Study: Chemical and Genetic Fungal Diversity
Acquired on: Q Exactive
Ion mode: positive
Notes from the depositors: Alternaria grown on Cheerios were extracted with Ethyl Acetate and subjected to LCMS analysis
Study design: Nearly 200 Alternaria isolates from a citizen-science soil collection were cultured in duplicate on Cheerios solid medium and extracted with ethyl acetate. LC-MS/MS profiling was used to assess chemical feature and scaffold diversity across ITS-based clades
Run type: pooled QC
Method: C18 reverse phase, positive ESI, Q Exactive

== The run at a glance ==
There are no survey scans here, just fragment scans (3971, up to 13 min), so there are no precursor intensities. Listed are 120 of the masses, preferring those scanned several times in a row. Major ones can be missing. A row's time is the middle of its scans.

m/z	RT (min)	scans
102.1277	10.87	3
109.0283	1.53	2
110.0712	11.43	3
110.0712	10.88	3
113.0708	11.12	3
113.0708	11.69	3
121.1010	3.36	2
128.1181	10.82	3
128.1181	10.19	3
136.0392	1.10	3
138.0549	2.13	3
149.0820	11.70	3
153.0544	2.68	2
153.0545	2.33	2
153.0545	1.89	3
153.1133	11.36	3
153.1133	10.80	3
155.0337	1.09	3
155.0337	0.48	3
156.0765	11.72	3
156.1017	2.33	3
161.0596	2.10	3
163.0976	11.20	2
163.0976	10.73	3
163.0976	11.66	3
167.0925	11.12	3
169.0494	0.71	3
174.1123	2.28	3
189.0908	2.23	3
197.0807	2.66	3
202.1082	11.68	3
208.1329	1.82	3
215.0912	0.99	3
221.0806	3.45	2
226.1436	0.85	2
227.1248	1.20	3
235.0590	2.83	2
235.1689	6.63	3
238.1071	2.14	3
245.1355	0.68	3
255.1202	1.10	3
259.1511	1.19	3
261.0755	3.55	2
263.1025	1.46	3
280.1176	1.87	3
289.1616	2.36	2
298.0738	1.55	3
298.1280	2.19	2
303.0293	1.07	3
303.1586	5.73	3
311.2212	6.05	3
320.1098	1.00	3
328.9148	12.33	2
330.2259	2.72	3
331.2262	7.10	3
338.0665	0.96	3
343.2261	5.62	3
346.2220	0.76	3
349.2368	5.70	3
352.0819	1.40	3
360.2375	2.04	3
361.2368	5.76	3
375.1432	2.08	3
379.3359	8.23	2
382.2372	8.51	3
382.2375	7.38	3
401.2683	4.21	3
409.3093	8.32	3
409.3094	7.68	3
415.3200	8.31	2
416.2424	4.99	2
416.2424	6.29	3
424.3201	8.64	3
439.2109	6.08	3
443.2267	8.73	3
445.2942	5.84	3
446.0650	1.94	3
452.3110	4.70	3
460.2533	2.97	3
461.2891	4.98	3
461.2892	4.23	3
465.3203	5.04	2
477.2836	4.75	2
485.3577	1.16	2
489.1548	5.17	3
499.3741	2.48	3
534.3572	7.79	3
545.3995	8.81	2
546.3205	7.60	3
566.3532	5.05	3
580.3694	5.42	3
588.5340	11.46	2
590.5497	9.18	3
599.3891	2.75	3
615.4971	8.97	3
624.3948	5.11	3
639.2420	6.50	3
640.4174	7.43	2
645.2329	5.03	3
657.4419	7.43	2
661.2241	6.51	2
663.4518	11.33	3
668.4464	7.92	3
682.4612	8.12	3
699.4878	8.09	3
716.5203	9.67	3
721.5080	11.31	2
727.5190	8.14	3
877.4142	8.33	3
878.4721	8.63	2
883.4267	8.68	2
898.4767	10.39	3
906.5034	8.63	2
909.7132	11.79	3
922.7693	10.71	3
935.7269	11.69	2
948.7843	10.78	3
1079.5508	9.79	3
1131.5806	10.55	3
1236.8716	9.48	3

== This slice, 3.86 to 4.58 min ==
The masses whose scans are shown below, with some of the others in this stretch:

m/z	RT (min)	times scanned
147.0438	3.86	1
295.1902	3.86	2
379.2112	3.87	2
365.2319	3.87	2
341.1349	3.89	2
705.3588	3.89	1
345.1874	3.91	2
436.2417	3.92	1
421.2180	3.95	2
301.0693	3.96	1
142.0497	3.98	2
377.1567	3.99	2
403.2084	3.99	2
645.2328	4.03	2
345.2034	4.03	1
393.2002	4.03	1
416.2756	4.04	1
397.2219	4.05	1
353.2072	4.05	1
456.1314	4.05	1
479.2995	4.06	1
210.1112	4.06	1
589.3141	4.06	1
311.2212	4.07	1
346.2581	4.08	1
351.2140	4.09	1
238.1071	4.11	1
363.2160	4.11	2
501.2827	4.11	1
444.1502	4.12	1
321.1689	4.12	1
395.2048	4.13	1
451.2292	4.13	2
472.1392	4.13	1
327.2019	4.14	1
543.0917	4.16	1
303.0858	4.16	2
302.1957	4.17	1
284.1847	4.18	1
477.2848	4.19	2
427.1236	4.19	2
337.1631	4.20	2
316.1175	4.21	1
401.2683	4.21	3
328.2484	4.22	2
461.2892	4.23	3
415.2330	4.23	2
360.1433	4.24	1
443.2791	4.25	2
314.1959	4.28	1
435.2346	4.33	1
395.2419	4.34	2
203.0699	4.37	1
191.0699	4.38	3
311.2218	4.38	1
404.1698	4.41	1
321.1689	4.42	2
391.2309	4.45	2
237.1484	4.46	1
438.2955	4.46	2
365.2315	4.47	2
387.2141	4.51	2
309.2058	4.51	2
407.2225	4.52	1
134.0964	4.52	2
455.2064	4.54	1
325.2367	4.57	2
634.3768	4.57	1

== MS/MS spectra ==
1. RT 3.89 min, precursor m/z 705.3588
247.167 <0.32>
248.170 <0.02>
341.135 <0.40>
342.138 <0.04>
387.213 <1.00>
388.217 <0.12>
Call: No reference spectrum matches. Tentative formulas, best first: C39H54NaO10+ 0.33.

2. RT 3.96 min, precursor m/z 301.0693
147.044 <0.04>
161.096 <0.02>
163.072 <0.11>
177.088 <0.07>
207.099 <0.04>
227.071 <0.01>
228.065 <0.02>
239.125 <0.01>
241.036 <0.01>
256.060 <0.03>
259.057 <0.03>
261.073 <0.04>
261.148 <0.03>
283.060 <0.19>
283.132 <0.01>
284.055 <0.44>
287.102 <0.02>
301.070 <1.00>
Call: Likely metal adduct ion. Estimated probability 0.51.

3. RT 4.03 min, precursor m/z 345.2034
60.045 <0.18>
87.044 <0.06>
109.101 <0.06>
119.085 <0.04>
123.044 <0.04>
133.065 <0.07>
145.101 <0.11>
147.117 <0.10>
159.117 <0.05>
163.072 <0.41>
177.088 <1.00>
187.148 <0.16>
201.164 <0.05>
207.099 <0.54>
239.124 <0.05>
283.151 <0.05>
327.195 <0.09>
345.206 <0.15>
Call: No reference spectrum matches. No formula scored well. Small ions: 147.117 C11H15+, 145.101 C11H13+, 109.101 C8H13+, 87.044 C4H7O2+, 60.045 C2H6NO+.

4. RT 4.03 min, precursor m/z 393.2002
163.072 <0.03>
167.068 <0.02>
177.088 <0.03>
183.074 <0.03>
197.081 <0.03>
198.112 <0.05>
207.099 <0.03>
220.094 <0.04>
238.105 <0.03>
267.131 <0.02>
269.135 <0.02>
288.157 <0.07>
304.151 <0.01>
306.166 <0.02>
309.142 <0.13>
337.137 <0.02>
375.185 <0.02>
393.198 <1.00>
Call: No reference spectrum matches. No formula scored well.

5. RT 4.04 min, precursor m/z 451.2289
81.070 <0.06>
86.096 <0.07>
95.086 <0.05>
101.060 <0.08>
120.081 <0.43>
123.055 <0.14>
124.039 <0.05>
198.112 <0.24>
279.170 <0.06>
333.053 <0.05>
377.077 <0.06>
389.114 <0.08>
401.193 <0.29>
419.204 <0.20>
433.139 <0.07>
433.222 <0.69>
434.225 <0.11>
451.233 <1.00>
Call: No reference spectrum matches. No formula scored well. Small ions: 124.039 C6H6NO2+, 123.055 C6H7N2O+, 120.081 C8H10N+, 101.060 C5H9O2+, 95.086 C7H11+, 86.096 C5H12N+, 81.070 C6H9+. Possible markers: 120.081 (phenylalanine immonium).

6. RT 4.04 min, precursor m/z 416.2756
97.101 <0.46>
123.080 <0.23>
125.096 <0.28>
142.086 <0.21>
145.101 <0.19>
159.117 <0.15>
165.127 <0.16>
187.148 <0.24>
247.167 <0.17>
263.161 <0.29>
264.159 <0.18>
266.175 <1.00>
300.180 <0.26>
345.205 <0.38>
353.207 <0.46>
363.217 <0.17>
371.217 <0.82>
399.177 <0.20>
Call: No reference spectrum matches. No formula scored well. Neutral losses: C2H7N to 371.217. Small ions: 165.127 C11H17O+, 159.117 C12H15+, 145.101 C11H13+, 142.086 C7H12NO2+, 125.096 C8H13O+, 123.080 C8H11O+, 97.101 C7H13+.

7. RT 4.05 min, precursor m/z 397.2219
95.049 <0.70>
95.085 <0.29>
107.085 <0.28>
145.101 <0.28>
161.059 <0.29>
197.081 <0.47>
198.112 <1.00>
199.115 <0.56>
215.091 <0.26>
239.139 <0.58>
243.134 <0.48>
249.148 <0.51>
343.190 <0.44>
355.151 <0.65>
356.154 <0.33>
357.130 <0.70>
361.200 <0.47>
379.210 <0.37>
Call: The ion at 199.115 would be the monomer if this is a proton-bound dimer. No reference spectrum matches. No formula scored well. Neutral losses: 3 H2O to 343.190. Small ions: 145.101 C11H13+, 107.085 C8H11+, 95.085 C7H11+, 95.049 C6H7O+.

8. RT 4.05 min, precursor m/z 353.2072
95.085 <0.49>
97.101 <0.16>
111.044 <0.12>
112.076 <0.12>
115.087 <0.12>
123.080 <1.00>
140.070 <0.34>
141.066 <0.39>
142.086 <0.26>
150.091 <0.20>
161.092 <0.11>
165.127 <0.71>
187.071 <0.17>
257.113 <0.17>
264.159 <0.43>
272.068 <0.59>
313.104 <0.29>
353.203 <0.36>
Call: Best ion formula, uncertain: C18H29N2O5+. This scan alone may not settle the call. Estimated probability 0.87.
Fragment ions:
- 95.085 C7H11+
- 97.101 C7H13+
- 111.044 C6H7O2+
- 112.076 C6H10NO+
- 115.087 C5H11N2O+
- 123.080 C8H11O+
- 140.070 C7H10NO2+
- 141.066 C6H9N2O2+
- 142.086 C7H12NO2+
- 150.091 C9H12NO+
- 161.092 C6H13N2O3+ loss of C12H16O2
- 165.127 C11H17O+ loss of C7H12N2O4
- 187.071 C7H11N2O4+ loss of C11H18O
- 257.113 C11H17N2O5+ loss of C7H12
- 264.159 C15H22NO3+ loss of C3H7NO2
- 353.203 C18H29N2O5+ (precursor)

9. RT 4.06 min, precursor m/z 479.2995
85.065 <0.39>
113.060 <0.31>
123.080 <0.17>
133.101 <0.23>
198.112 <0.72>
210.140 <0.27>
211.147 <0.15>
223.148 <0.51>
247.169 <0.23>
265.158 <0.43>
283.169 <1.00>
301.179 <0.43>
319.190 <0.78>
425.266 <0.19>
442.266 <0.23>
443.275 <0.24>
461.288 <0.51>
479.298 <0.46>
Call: C27H43O7+; most likely C27H42O7 as [M+H]+. No structure assigned. Estimated probability 0.95.
Fragment ions:
- 85.065 C5H9O+
- 113.060 C6H9O2+
- 123.080 C8H11O+
- 133.101 C10H13+
- 210.140 C16H18+•
- 211.147 C16H19+
- 223.148 C17H19+
- 247.169 C16H23O2+
- 301.179 C19H25O3+ loss of C8H18O4
- 319.190 C19H27O4+ loss of C8H16O3
- 461.288 C27H41O6+ loss of H2O
- 479.298 C27H43O7+ (precursor)

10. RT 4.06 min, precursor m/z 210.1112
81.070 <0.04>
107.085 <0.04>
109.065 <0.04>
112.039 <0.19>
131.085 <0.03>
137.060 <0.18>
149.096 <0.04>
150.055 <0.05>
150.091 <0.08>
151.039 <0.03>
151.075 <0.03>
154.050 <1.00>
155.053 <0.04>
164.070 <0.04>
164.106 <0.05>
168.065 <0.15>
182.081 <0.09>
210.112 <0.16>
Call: C11H16NO3+; most likely C11H15NO3 as [M+H]+. No structure assigned. Estimated probability 0.90.
Fragment ions:
- 112.039 C5H6NO2+ loss of C6H10O
- 137.060 C8H9O2+ loss of C3H7NO
- 150.055 C8H8NO2+ loss of C3H8O
- 150.091 C9H12NO+ loss of C2H4O2
- 154.050 C7H8NO3+ loss of C4H8
- 164.070 C9H10NO2+ loss of C2H6O
- 164.106 C10H14NO+ loss of CH2O2
- 168.065 C8H10NO3+ loss of C3H6
- 182.081 C9H12NO3+ loss of C2H4
- 210.112 C11H16NO3+ (precursor)

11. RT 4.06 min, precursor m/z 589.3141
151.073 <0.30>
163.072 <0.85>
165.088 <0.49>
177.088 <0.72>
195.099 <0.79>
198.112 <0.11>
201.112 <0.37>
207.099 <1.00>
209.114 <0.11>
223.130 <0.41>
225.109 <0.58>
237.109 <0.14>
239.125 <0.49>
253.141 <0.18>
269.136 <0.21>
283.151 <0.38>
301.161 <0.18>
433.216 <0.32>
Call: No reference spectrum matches. No formula scored well.

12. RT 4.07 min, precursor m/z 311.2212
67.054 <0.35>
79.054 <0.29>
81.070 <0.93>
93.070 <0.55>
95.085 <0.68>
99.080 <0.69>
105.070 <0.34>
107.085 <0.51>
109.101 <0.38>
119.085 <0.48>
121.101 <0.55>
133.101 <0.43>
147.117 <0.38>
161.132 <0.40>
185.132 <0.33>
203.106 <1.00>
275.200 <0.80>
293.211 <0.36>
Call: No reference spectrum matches. Tentative formulas, best first: C18H31O4+ 0.94. Under C18H31O4+: assigned product ions: 293.211 C18H29O3+, 275.200 C18H27O2+, 161.132 C12H17+, 147.117 C11H15+, 133.101 C10H13+, 121.101 C9H13+, 119.085 C9H11+, 109.101 C8H13+, 107.085 C8H11+, 105.070 C8H9+, 99.080 C6H11O+, 95.085 C7H11+, 93.070 C7H9+, 81.070 C6H9+, 79.054 C6H7+, 67.054 C5H7+. Neutral losses: H2O to 293.211, 2 H2O to 275.200.

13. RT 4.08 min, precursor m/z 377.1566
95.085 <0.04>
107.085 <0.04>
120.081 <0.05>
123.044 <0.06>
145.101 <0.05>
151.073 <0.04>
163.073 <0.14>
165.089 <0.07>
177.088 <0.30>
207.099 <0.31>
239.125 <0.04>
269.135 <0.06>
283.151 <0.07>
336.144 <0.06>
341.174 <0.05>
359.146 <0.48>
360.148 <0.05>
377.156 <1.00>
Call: C18H26NaO7+; most likely C18H26O7 as [M+Na]+. No structure assigned. Estimated probability 0.80.
Fragment ions:
- 95.085 C7H11+
- 107.085 C8H11+
- 123.044 C7H7O2+
- 145.101 C11H13+
- 151.073 C7H12NaO2+
- 163.073 C8H12NaO2+
- 165.089 C8H14NaO2+
- 177.088 C9H14NaO2+
- 207.099 C10H16NaO3+ loss of C8H10O4
- 239.125 C11H20NaO4+ loss of C7H6O3
- 269.135 C12H22NaO5+ loss of C6H4O2
- 359.146 C18H24NaO6+ loss of H2O
- 377.156 C18H26NaO7+ (precursor)

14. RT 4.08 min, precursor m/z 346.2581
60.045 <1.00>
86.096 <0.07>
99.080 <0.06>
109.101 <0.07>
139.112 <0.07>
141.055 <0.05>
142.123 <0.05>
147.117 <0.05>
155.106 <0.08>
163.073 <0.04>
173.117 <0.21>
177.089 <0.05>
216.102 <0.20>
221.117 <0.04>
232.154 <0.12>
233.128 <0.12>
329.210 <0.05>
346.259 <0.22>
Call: Best ion formula, uncertain: C18H36NO5+. Estimated probability 0.56.
Fragment ions:
- 60.045 C2H6NO+
- 86.096 C5H12N+
- 99.080 C6H11O+
- 109.101 C8H13+
- 139.112 C9H15O+
- 141.055 C7H9O3+
- 142.123 C8H16NO+
- 147.117 C11H15+
- 155.106 C9H15O2+ loss of C9H21NO3
- 173.117 C9H17O3+ loss of C9H19NO2
- 232.154 C11H22NO4+ loss of C7H14O
- 346.259 C18H36NO5+ (precursor)

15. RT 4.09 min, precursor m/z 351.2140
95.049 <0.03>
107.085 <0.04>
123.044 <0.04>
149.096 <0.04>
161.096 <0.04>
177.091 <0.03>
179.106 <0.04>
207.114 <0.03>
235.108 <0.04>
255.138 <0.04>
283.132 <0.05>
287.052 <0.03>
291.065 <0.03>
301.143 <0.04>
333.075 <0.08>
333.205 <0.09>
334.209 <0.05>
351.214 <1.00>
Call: Composition C18H32NaO5+; not identified further. This scan alone may not settle the call.

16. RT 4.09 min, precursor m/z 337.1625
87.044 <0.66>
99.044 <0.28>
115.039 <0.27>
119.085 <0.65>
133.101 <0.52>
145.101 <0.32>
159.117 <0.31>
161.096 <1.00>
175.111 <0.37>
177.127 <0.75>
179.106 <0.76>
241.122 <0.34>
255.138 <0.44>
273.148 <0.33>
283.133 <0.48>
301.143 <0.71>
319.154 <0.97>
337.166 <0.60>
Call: C18H25O6+; most likely C18H24O6 as [M+H]+. No structure assigned. Estimated probability 0.74.
Candidates for C18H24O6 [M+H]+, with the chance of each:
- Dihydrotetrodecamycin, CC1OC(=O)C2=C1OC1C(O)C3(O)CCCCC3C(C)(C2=O)C1C: 0.05
- CC(CCC(=O)O)C1=CCC2(C)OC3=C(CC12)C(=O)C(O)CC3O (in silico): 0.03
- not listed: 0.92
Fragment ions:
- 87.044 C4H7O2+
- 99.044 C5H7O2+
- 115.039 C5H7O3+
- 119.085 C9H11+
- 133.101 C10H13+
- 145.101 C11H13+ loss of C7H12O6
- 159.117 C12H15+ loss of C6H10O6
- 161.096 C11H13O+ loss of C7H12O5
- 175.111 C12H15O+ loss of C6H10O5
- 177.127 C12H17O+ loss of C6H8O5
- 179.106 C11H15O2+ loss of C7H10O4
- 241.122 C16H17O2+
- 255.138 C17H19O2+
- 273.148 C17H21O3+ loss of CH2O2 + H2O
- 283.133 C18H19O3+ loss of 3 H2O
- 301.143 C18H21O4+ loss of 2 H2O
- 319.154 C18H23O5+ loss of H2O
- 337.166 C18H25O6+ (precursor)

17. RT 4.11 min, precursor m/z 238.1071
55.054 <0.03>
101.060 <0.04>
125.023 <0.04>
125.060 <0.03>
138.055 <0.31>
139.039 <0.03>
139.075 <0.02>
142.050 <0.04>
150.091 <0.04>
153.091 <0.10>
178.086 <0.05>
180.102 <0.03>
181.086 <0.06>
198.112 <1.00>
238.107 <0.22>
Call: C12H16NO4+; most likely C12H16NO4 as [M]+. No structure assigned. Estimated probability 0.77.
Candidates for C12H16NO4 [M]+, with the chance of each:
- COC(=O)c1ccc[n+](CCCCC(=O)O)c1 (in silico): 0.12
- not listed: 0.88
Fragment ions:
- 101.060 C5H9O2+ loss of C7H7NO2
- 125.023 C6H5O3+ loss of C6H11NO
- 138.055 C7H8NO2+ loss of C5H8O2
- 153.091 C9H13O2+ loss of C3H3NO2
- 178.086 C10H12NO2+ loss of C2H4O2
- 181.086 C10H13O3+ loss of C2H3NO
- 238.107 C12H16NO4+ (precursor)

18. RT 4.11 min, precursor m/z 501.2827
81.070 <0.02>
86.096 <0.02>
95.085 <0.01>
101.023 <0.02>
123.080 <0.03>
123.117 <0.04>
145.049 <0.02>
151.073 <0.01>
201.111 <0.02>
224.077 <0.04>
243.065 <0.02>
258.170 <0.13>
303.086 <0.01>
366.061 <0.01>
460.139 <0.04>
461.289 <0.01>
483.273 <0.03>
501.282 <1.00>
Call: Comes out with scan 9, and together they fit one molecule, C27H42O7, as [M+H]+ there and [M+Na]+ here. From this scan alone: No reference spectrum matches. No formula scored well. Neutral losses: H2O to 483.273. Small ions: 145.049 C6H9O4+, 123.117 C9H15+, 123.080 C8H11O+, 101.023 C4H5O3+, 95.085 C7H11+, 86.096 C5H12N+, 81.070 C6H9+. Possible markers: 86.096 (leucine or isoleucine immonium).

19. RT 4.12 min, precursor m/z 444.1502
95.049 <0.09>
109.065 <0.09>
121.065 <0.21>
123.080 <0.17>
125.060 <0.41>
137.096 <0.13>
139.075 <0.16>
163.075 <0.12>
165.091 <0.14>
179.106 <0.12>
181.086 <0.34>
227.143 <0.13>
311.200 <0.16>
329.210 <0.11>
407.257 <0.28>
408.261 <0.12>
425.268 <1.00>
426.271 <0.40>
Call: Best ion formula, uncertain: C20H30NO6S2+. Another ion of the same compound would help confirm this.

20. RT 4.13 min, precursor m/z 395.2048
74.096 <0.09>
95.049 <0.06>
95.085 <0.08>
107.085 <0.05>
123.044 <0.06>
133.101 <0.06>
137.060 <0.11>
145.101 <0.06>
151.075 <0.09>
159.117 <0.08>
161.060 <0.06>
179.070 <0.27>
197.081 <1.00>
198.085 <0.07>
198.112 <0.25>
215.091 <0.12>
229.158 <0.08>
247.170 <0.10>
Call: C21H31O7+; most likely C21H30O7 as [M+H]+. No structure assigned. This scan alone may not settle the call. Estimated probability 0.80.
Candidates for C21H30O7 [M+H]+, with the chance of each:
- Emerone C, Cc1oc(=O)c2c(c1C)OC1(C)C(C2)C(C)C(C)(O)OC1C(O)C(=O)C(C)C: 0.28
- not listed: 0.72
Fragment ions:
- 95.049 C6H7O+
- 95.085 C7H11+
- 107.085 C8H11+
- 123.044 C7H7O2+
- 133.101 C10H13+
- 137.060 C8H9O2+
- 145.101 C11H13+
- 151.075 C9H11O2+
- 159.117 C12H15+
- 161.060 C10H9O2+
- 179.070 C10H11O3+
- 197.081 C10H13O4+ loss of C11H18O3
- 215.091 C10H15O5+ loss of C11H16O2
- 229.158 C16H21O+ loss of C5H10O6
- 247.170 C16H23O2+ loss of C5H8O5

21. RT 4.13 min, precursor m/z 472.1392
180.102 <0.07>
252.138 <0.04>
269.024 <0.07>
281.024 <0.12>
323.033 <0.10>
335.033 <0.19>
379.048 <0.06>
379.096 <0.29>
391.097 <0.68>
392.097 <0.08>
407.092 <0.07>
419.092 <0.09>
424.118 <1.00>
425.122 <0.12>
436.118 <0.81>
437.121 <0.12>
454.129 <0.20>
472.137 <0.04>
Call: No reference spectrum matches. No formula scored well. Neutral losses: H2O to 454.129, 2 H2O to 436.118.

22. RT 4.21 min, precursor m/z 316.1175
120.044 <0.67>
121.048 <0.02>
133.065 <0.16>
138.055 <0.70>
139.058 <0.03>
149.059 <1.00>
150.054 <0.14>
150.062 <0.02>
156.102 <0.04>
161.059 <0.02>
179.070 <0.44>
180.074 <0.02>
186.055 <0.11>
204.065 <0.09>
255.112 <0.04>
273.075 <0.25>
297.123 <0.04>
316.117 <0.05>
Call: C17H18NO5+; most likely C17H17NO5 as [M+H]+. No structure assigned. Estimated probability 0.73.
Fragment ions:
- 120.044 C7H6NO+ loss of C10H12O4
- 133.065 C9H9O+ loss of C8H9NO4
- 138.055 C7H8NO2+ loss of C10H10O3
- 149.059 C9H9O2+ loss of C8H9NO3
- 150.054 C8H8NO2+ loss of C9H10O3
- 179.070 C10H11O3+ loss of C7H7NO2
- 186.055 C11H8NO2+ loss of C6H10O3
- 204.065 C11H10NO3+ loss of C6H8O2
- 273.075 C15H13O5+ loss of C2H5N
- 316.117 C17H18NO5+ (precursor)

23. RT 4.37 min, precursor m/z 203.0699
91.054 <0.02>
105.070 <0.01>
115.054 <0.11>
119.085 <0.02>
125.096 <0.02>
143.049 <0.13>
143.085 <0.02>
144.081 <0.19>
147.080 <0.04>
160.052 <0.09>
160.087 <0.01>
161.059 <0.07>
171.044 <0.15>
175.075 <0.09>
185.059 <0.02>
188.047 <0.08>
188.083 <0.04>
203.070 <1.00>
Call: Composition C12H11O3+; not identified further. Estimated probability 1.00.
Candidates for C12H12O4 [M+H-H2O]+, with the chance of each:
- Feruperic acid, COc1cc(C=CC=CC(=O)O)ccc1O: 0.09
- Niveoglaucin A, COc1c(O)cccc1C=CC=CC(=O)O: 0.05
- not listed: 0.86
Fragment ions:
- 91.054 C7H7+ loss of C5H4O3
- 105.070 C8H9+ loss of C4H2O3
- 115.054 C9H7+ loss of C3H4O3
- 119.085 C9H11+ loss of C3O3
- 143.049 C10H7O+ loss of C2H4O2
- 147.080 C10H11O+ loss of C2O2
- 160.052 C10H8O2+•
- 161.059 C10H9O2+ loss of C2H2O
- 171.044 C11H7O2+ loss of CH4O
- 175.075 C11H11O2+ loss of CO
- 185.059 C12H9O2+ loss of H2O
- 188.047 C11H8O3+•
- 203.070 C12H11O3+ (precursor)

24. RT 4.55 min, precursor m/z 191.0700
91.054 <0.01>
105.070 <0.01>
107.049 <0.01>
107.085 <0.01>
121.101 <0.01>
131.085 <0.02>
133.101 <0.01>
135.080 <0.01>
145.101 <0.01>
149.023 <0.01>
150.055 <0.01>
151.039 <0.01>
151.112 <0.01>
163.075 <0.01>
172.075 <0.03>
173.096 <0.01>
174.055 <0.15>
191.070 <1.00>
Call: Best ion formula, uncertain: C11H11O3+. This scan alone may not settle the call.

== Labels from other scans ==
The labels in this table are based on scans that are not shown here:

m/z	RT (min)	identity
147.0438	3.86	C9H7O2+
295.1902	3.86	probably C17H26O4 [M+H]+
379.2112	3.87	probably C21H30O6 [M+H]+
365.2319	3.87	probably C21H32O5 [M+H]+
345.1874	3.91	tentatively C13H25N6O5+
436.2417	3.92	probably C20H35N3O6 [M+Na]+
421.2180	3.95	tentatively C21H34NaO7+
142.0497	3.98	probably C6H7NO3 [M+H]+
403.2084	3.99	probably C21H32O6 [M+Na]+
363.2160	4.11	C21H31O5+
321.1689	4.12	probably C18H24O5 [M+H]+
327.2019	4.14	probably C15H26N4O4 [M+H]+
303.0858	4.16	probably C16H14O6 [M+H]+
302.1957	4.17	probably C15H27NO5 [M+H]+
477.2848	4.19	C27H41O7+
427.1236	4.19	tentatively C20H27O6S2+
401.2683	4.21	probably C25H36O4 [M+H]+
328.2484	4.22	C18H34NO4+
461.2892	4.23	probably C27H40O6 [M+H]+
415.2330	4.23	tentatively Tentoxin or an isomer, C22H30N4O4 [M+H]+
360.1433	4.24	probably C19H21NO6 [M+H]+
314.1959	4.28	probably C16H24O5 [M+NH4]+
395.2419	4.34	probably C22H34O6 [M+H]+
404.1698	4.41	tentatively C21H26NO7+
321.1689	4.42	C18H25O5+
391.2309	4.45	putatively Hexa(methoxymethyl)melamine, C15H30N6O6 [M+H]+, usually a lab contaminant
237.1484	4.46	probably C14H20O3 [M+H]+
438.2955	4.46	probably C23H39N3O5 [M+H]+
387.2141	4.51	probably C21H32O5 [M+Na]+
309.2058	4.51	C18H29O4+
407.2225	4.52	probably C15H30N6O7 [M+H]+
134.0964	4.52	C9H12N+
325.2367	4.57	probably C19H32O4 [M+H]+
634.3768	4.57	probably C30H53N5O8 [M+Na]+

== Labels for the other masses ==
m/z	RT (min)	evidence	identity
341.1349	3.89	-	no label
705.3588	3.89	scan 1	no label
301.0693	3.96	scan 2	probably a metal adduct ion
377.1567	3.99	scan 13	probably C18H26O7 [M+Na]+
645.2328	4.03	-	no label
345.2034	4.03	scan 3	no label
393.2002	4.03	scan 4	no label
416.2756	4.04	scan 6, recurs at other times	no label (perhaps background, or a peak's tail)
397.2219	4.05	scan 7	no label
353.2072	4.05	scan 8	tentatively C18H29N2O5+
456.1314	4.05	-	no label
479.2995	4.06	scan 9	probably C27H42O7 [M+H]+
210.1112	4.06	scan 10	probably C11H15NO3 [M+H]+
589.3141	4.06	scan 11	no label
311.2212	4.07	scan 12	no label
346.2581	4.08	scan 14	tentatively C18H36NO5+
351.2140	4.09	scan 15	probably C18H32NaO5+
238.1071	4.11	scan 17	probably C12H16NO4 [M]+
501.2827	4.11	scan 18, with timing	probably [M+Na]+ of the molecule that gives 479.2995 (C27H42O7)
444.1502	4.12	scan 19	tentatively C20H30NO6S2+
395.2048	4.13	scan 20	probably C21H30O7 [M+H]+
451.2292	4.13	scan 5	no label
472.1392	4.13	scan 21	no label
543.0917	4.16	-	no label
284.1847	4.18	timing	probably [M+H-H2O]+ of the molecule that gives 302.1957 (C15H27NO5)
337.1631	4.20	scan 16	probably C18H24O6 [M+H]+
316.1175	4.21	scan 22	probably C17H17NO5 [M+H]+
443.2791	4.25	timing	probably [M+H-H2O]+ of the molecule that gives 461.2892 (C27H40O6)
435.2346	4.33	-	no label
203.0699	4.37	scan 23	C12H11O3+
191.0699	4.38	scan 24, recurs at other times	tentatively C11H11O3+ (perhaps background, or a peak's tail)
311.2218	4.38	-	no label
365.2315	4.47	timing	probably [M+H]+ of the molecule that gives 387.2141 (C21H32O5)
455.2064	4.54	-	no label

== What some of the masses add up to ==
- At 4.06 min, 2 masses probably come from one molecule, C27H42O7: 479.2995 [M+H]+ and 501.2827 [M+Na]+.
- At 4.17 min, 2 masses probably come from one molecule, C15H27NO5: 302.1957 [M+H]+ and 284.1847 [M+H-H2O]+.
- At 4.23 min, 2 masses probably come from one molecule, C27H40O6: 461.2892 [M+H]+ and 443.2791 [M+H-H2O]+.
- At 4.51 min, 2 masses probably come from one molecule, C21H32O5: 387.2141 [M+Na]+ and 365.2315 [M+H]+.